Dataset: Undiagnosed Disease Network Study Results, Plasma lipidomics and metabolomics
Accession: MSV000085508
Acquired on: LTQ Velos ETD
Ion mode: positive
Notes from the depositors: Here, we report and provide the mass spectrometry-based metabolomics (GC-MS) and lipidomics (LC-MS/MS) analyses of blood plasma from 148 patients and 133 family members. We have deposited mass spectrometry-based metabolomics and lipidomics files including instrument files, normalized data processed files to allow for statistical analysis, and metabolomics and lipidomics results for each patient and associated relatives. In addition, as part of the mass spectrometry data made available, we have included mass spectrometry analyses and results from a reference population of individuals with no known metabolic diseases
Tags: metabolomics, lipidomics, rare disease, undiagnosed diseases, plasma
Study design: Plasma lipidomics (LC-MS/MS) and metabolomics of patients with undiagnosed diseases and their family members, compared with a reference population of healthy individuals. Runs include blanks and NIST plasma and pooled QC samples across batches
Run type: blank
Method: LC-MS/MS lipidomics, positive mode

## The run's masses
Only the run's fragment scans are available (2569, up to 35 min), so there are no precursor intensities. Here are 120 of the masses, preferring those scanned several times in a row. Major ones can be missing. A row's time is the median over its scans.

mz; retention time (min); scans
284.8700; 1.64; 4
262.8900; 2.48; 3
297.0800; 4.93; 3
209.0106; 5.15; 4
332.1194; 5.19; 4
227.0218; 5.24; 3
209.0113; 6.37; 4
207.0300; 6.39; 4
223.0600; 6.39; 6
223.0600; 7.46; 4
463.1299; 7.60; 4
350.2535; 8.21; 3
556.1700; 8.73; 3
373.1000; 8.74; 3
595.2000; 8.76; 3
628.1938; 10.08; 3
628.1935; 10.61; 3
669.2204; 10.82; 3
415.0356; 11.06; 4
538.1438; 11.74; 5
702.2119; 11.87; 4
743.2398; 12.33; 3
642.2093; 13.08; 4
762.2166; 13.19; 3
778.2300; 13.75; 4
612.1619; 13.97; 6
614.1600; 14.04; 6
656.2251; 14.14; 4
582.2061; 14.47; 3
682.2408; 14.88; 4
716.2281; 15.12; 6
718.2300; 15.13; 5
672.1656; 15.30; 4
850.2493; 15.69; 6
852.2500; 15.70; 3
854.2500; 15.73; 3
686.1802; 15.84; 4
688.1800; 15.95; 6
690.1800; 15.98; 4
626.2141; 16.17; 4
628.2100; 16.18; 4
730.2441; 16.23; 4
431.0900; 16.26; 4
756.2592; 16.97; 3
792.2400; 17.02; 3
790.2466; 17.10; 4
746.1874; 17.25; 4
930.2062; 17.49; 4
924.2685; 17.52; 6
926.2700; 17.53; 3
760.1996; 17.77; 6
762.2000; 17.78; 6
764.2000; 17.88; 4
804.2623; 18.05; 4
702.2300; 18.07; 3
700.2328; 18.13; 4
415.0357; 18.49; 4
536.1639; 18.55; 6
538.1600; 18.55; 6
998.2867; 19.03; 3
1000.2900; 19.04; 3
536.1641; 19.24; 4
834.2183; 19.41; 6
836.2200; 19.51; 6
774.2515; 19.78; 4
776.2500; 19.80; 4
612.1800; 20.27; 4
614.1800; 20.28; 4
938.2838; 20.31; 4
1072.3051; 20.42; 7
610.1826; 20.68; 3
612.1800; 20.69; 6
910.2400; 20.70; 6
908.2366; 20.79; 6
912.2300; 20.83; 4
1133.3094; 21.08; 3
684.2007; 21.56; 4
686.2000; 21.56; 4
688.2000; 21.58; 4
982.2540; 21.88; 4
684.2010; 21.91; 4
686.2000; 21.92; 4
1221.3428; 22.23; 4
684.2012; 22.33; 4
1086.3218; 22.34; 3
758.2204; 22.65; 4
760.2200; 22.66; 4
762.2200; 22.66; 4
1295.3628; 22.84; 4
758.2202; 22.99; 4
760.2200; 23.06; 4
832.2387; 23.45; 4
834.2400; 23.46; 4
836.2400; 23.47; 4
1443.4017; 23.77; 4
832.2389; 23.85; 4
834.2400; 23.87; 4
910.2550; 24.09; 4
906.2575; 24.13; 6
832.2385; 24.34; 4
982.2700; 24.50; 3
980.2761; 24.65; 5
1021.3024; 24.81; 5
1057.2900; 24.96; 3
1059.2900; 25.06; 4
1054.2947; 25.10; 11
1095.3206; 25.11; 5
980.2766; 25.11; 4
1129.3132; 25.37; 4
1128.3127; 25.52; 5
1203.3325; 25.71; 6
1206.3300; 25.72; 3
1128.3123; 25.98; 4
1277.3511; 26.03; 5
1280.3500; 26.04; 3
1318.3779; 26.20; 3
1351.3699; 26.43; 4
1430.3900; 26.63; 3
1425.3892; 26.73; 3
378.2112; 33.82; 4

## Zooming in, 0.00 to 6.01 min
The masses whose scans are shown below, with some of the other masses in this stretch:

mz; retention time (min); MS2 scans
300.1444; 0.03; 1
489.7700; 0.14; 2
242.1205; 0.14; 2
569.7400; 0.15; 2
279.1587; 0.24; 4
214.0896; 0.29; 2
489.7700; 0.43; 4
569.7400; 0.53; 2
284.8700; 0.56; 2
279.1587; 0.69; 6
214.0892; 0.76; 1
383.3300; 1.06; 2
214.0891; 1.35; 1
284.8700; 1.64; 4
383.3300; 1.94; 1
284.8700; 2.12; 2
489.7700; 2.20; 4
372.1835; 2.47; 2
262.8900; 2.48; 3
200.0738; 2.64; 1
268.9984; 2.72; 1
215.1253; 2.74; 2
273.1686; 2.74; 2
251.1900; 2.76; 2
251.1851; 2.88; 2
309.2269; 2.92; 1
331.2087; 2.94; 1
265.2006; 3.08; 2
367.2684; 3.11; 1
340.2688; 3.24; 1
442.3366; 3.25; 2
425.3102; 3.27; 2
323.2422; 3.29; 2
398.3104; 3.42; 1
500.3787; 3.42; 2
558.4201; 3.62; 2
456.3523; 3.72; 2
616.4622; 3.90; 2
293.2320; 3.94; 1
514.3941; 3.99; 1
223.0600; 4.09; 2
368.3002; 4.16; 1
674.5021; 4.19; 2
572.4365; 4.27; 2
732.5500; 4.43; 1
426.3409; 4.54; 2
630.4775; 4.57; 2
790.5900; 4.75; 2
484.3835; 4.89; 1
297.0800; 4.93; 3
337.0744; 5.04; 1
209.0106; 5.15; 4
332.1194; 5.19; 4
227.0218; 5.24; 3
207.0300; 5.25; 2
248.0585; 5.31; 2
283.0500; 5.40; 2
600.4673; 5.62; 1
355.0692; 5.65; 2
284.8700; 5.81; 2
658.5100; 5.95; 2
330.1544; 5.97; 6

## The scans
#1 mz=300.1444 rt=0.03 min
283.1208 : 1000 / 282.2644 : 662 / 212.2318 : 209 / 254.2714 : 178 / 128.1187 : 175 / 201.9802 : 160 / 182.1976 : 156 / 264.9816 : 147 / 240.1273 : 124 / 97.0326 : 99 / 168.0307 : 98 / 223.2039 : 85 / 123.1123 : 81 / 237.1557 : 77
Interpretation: No formula scored well. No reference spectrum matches.

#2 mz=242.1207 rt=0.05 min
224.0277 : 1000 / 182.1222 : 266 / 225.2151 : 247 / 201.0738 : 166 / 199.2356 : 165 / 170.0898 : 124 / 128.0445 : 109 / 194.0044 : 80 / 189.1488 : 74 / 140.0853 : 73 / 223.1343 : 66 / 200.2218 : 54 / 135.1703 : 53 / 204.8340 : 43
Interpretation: Best ion formula, uncertain: C12H20NO2S+. A better scan would help confirm this. Much of the strong signal is not assigned to this ion.

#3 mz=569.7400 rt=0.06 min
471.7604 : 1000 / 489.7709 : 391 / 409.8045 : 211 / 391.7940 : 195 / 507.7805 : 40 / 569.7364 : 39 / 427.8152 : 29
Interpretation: Likely inorganic or metal-containing ion.

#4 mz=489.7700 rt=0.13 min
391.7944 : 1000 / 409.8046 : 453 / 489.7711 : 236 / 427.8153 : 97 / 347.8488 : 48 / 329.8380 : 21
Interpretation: Likely inorganic or metal-containing ion.

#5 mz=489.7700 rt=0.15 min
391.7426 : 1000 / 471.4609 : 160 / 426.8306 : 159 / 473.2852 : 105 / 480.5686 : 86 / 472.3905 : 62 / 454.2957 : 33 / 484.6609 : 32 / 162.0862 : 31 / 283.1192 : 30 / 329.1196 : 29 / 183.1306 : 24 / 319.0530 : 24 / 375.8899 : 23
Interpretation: Likely inorganic or metal-containing ion. A better scan would help confirm this.

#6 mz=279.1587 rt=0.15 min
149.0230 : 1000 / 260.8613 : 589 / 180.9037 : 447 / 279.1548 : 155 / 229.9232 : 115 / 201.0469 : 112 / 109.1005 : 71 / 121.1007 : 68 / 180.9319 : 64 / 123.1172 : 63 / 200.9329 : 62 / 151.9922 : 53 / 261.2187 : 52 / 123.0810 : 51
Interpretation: Likely formula C16H22O4 ([M+H]+, ion C16H23O4+).

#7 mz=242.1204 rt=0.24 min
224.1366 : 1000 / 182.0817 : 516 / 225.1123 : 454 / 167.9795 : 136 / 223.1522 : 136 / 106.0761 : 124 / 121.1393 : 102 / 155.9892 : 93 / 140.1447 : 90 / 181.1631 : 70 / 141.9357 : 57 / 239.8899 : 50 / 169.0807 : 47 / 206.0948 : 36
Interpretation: Best ion formula, uncertain: C12H20NO2S+. A better scan would help confirm this. Much of the strong signal is not assigned to this ion.

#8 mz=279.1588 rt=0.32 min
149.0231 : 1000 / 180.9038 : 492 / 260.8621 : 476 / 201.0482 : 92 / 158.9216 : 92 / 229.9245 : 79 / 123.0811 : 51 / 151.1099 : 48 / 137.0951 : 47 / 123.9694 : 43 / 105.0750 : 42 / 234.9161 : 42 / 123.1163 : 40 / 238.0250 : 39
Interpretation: Likely formula C16H22O4 ([M+H]+, ion C16H23O4+).
Fragment ions:
  149.0231: C8H5O3+ loss of C8H18O
  137.0951: C9H13O+ loss of C7H10O3
  123.1163: C9H15+ loss of C7H8O4
  123.0811: C8H11O+ loss of C8H12O3

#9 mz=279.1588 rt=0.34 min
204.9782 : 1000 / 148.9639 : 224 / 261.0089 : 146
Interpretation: Best ion formula, uncertain: C16H23O4+. A better scan would help confirm this. Much of the strong signal is not assigned to this ion.

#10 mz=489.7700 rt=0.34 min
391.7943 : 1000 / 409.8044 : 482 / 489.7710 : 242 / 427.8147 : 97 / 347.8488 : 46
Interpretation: Likely inorganic or metal-containing ion.

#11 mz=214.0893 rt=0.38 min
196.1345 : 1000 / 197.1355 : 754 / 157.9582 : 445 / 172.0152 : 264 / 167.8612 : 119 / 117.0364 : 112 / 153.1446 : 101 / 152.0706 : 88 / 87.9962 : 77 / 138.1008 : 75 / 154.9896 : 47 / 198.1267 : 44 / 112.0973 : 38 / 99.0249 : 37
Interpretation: Best ion formula, uncertain: C10H16NO2S+. A better scan would help confirm this. Much of the strong signal is not assigned to this ion.

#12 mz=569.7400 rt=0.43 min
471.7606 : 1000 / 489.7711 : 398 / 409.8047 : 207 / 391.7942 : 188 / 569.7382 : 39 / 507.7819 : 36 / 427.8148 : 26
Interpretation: Likely inorganic or metal-containing ion.

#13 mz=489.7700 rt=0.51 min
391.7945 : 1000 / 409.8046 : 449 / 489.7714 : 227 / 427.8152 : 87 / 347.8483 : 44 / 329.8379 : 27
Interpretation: Likely inorganic or metal-containing ion.

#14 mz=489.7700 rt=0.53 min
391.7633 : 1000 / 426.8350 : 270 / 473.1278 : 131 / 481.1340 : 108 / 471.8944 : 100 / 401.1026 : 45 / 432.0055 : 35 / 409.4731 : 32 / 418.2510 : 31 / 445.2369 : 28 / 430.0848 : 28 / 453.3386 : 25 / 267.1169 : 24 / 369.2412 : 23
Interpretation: Likely inorganic or metal-containing ion. A better scan would help confirm this.

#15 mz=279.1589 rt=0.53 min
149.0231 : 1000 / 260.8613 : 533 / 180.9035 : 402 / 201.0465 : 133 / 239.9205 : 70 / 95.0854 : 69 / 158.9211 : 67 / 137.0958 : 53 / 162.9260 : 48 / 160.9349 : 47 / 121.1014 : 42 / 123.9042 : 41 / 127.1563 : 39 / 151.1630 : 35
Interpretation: Likely formula C16H22O4 ([M+H]+, ion C16H23O4+).

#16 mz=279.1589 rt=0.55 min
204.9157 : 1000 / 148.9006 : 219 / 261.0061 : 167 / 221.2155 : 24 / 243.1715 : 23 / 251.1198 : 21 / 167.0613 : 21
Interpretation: Best ion formula, uncertain: C16H23O4+. A better scan would help confirm this. Much of the strong signal is not assigned to this ion.

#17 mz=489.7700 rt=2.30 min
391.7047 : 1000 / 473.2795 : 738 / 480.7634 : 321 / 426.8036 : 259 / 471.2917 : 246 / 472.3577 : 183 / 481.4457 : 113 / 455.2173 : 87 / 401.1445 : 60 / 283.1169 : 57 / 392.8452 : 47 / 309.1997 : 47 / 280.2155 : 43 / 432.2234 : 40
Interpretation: Likely inorganic or metal-containing ion. A better scan would help confirm this.

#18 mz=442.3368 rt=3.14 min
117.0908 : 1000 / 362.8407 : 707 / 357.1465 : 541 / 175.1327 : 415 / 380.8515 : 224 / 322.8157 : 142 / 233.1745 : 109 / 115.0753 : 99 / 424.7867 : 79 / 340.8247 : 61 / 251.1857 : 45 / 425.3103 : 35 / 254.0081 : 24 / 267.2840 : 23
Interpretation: [M+NH4]+ of C21H44O8, probably PPG (7), CC(O)COC(C)COC(C)COC(C)COC(C)COC(C)COC(C)CO.

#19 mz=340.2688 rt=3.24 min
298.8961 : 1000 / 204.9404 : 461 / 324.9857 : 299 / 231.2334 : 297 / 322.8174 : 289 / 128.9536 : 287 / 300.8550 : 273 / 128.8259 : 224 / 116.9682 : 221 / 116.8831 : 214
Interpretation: Best ion formula, uncertain: C16H38NO6+. This ion alone may not settle the call.

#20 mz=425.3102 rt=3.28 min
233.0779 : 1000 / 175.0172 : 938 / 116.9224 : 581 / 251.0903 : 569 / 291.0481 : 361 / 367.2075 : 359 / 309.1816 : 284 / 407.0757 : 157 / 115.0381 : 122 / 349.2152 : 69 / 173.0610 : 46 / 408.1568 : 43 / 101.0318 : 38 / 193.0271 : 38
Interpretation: Comes out with scan 18, and together they fit one molecule, C21H44O8, as [M+NH4]+ there and [M+H]+ here. The ion is then C21H45O8+.

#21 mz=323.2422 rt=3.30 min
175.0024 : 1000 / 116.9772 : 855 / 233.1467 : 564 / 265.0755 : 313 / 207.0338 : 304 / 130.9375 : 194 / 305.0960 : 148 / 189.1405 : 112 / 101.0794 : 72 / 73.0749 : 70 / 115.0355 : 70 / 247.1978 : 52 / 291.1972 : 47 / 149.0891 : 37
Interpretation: Composition C16H35O6+; not identified further. A better scan would help confirm this. Much of the strong signal is not assigned to this ion.

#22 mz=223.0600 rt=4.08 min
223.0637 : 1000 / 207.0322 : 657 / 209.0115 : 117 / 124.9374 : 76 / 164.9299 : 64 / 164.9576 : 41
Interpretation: Likely siloxane background ion.

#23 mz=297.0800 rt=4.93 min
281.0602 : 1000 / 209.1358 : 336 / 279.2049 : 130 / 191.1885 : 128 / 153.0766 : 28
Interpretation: Likely siloxane background ion. A better scan would help confirm this.

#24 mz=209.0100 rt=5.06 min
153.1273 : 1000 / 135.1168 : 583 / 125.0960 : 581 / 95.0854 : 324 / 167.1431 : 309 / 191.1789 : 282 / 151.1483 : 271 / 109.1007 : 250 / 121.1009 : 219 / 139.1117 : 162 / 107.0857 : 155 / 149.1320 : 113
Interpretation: No formula scored well. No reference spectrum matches.

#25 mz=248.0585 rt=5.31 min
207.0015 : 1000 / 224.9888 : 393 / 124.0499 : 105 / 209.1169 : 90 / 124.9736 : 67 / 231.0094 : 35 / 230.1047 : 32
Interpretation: Likely siloxane background ion. A better scan would help confirm this.

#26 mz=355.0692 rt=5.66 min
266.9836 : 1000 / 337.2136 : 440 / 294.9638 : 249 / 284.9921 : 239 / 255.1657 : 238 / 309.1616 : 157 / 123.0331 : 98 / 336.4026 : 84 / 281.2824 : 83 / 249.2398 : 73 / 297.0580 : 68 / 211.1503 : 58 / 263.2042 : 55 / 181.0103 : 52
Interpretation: Likely siloxane background ion. A better scan would help confirm this.

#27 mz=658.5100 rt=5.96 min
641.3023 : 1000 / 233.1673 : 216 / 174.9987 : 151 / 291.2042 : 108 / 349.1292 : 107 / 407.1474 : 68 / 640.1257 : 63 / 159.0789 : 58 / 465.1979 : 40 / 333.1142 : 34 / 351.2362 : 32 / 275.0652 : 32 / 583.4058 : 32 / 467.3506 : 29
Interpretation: Composition C33H72NO11+; not identified further. A better scan would help confirm this. Much of the strong signal is not assigned to this ion.

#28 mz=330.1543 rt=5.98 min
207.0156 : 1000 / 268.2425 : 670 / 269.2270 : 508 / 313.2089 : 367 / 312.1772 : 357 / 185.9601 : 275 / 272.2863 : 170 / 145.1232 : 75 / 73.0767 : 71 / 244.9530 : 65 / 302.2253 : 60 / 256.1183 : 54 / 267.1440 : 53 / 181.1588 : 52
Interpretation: Small ions: 145.1232 C8H17O2+, 73.0767 C3H9N2+. No formula scored well. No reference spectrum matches.

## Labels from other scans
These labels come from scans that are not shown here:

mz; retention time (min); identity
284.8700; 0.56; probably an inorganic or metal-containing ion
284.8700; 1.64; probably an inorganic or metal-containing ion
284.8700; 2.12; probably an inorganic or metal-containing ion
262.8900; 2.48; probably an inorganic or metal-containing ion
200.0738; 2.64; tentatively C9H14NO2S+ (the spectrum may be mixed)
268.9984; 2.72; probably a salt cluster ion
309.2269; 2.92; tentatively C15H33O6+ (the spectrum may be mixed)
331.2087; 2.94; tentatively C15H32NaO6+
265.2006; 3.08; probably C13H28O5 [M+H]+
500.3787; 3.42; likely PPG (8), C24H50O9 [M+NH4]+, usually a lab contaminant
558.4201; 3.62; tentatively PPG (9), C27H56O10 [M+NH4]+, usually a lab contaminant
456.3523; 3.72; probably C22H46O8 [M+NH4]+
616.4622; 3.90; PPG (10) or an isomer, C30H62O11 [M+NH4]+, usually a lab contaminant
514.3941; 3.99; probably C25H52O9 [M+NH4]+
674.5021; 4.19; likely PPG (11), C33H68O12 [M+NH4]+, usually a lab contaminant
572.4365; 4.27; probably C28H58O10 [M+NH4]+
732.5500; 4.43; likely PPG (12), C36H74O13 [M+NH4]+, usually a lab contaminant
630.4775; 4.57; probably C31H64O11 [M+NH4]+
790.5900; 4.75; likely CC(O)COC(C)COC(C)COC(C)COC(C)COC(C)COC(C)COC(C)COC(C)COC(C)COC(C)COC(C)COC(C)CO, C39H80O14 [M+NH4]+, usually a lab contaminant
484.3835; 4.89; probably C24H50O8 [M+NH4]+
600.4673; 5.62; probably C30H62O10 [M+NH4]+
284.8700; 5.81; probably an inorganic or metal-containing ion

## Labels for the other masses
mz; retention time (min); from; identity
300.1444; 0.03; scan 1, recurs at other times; unknown (perhaps background, or a peak's tail)
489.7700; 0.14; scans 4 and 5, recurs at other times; probably an inorganic or metal-containing ion (perhaps background, or a peak's tail)
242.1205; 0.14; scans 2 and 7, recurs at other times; tentatively C12H20NO2S+ (the spectrum may be mixed) (perhaps background, or a peak's tail)
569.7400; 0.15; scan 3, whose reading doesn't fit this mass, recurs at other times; unknown (perhaps background, or a peak's tail)
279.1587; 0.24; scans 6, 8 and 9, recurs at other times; probably C16H22O4 [M+H]+ (perhaps background, or a peak's tail)
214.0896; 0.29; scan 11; tentatively C10H16NO2S+ (the spectrum may be mixed)
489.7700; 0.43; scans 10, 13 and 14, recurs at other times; probably an inorganic or metal-containing ion (perhaps background, or a peak's tail)
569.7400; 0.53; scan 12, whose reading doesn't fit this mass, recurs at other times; unknown (perhaps background, or a peak's tail)
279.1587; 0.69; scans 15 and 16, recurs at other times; probably C16H22O4 [M+H]+ (perhaps background, or a peak's tail)
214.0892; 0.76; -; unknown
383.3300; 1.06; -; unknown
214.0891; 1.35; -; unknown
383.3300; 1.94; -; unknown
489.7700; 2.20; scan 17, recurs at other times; probably an inorganic or metal-containing ion (perhaps background, or a peak's tail)
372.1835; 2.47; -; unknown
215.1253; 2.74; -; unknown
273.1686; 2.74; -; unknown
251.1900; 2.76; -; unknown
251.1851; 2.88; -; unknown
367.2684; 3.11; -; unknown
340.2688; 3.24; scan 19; tentatively C16H38NO6+
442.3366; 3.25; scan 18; likely PPG (7), C21H44O8 [M+NH4]+, usually a lab contaminant
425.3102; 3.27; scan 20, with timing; probably [M+H]+ of the molecule that gives 442.3366 (likely PPG (7)), usually a lab contaminant
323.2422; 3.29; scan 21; probably C16H35O6+ (the spectrum may be mixed)
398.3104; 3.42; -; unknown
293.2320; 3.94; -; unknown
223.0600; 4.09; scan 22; probably a siloxane background ion
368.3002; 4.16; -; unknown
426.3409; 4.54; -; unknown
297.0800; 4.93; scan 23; probably a siloxane background ion
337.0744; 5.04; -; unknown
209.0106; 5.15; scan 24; unknown
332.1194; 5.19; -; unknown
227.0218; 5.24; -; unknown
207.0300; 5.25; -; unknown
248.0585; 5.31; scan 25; probably a siloxane background ion
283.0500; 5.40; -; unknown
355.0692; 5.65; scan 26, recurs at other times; probably a siloxane background ion (perhaps background, or a peak's tail)
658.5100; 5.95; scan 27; probably C33H72NO11+ (the spectrum may be mixed)
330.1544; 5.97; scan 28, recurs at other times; unknown (perhaps background, or a peak's tail)

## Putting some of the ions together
- At 3.25 min, 2 masses probably come from one molecule, likely PPG (7) (C21H44O8), usually a lab contaminant: 442.3366 [M+NH4]+ and 425.3102 [M+H]+.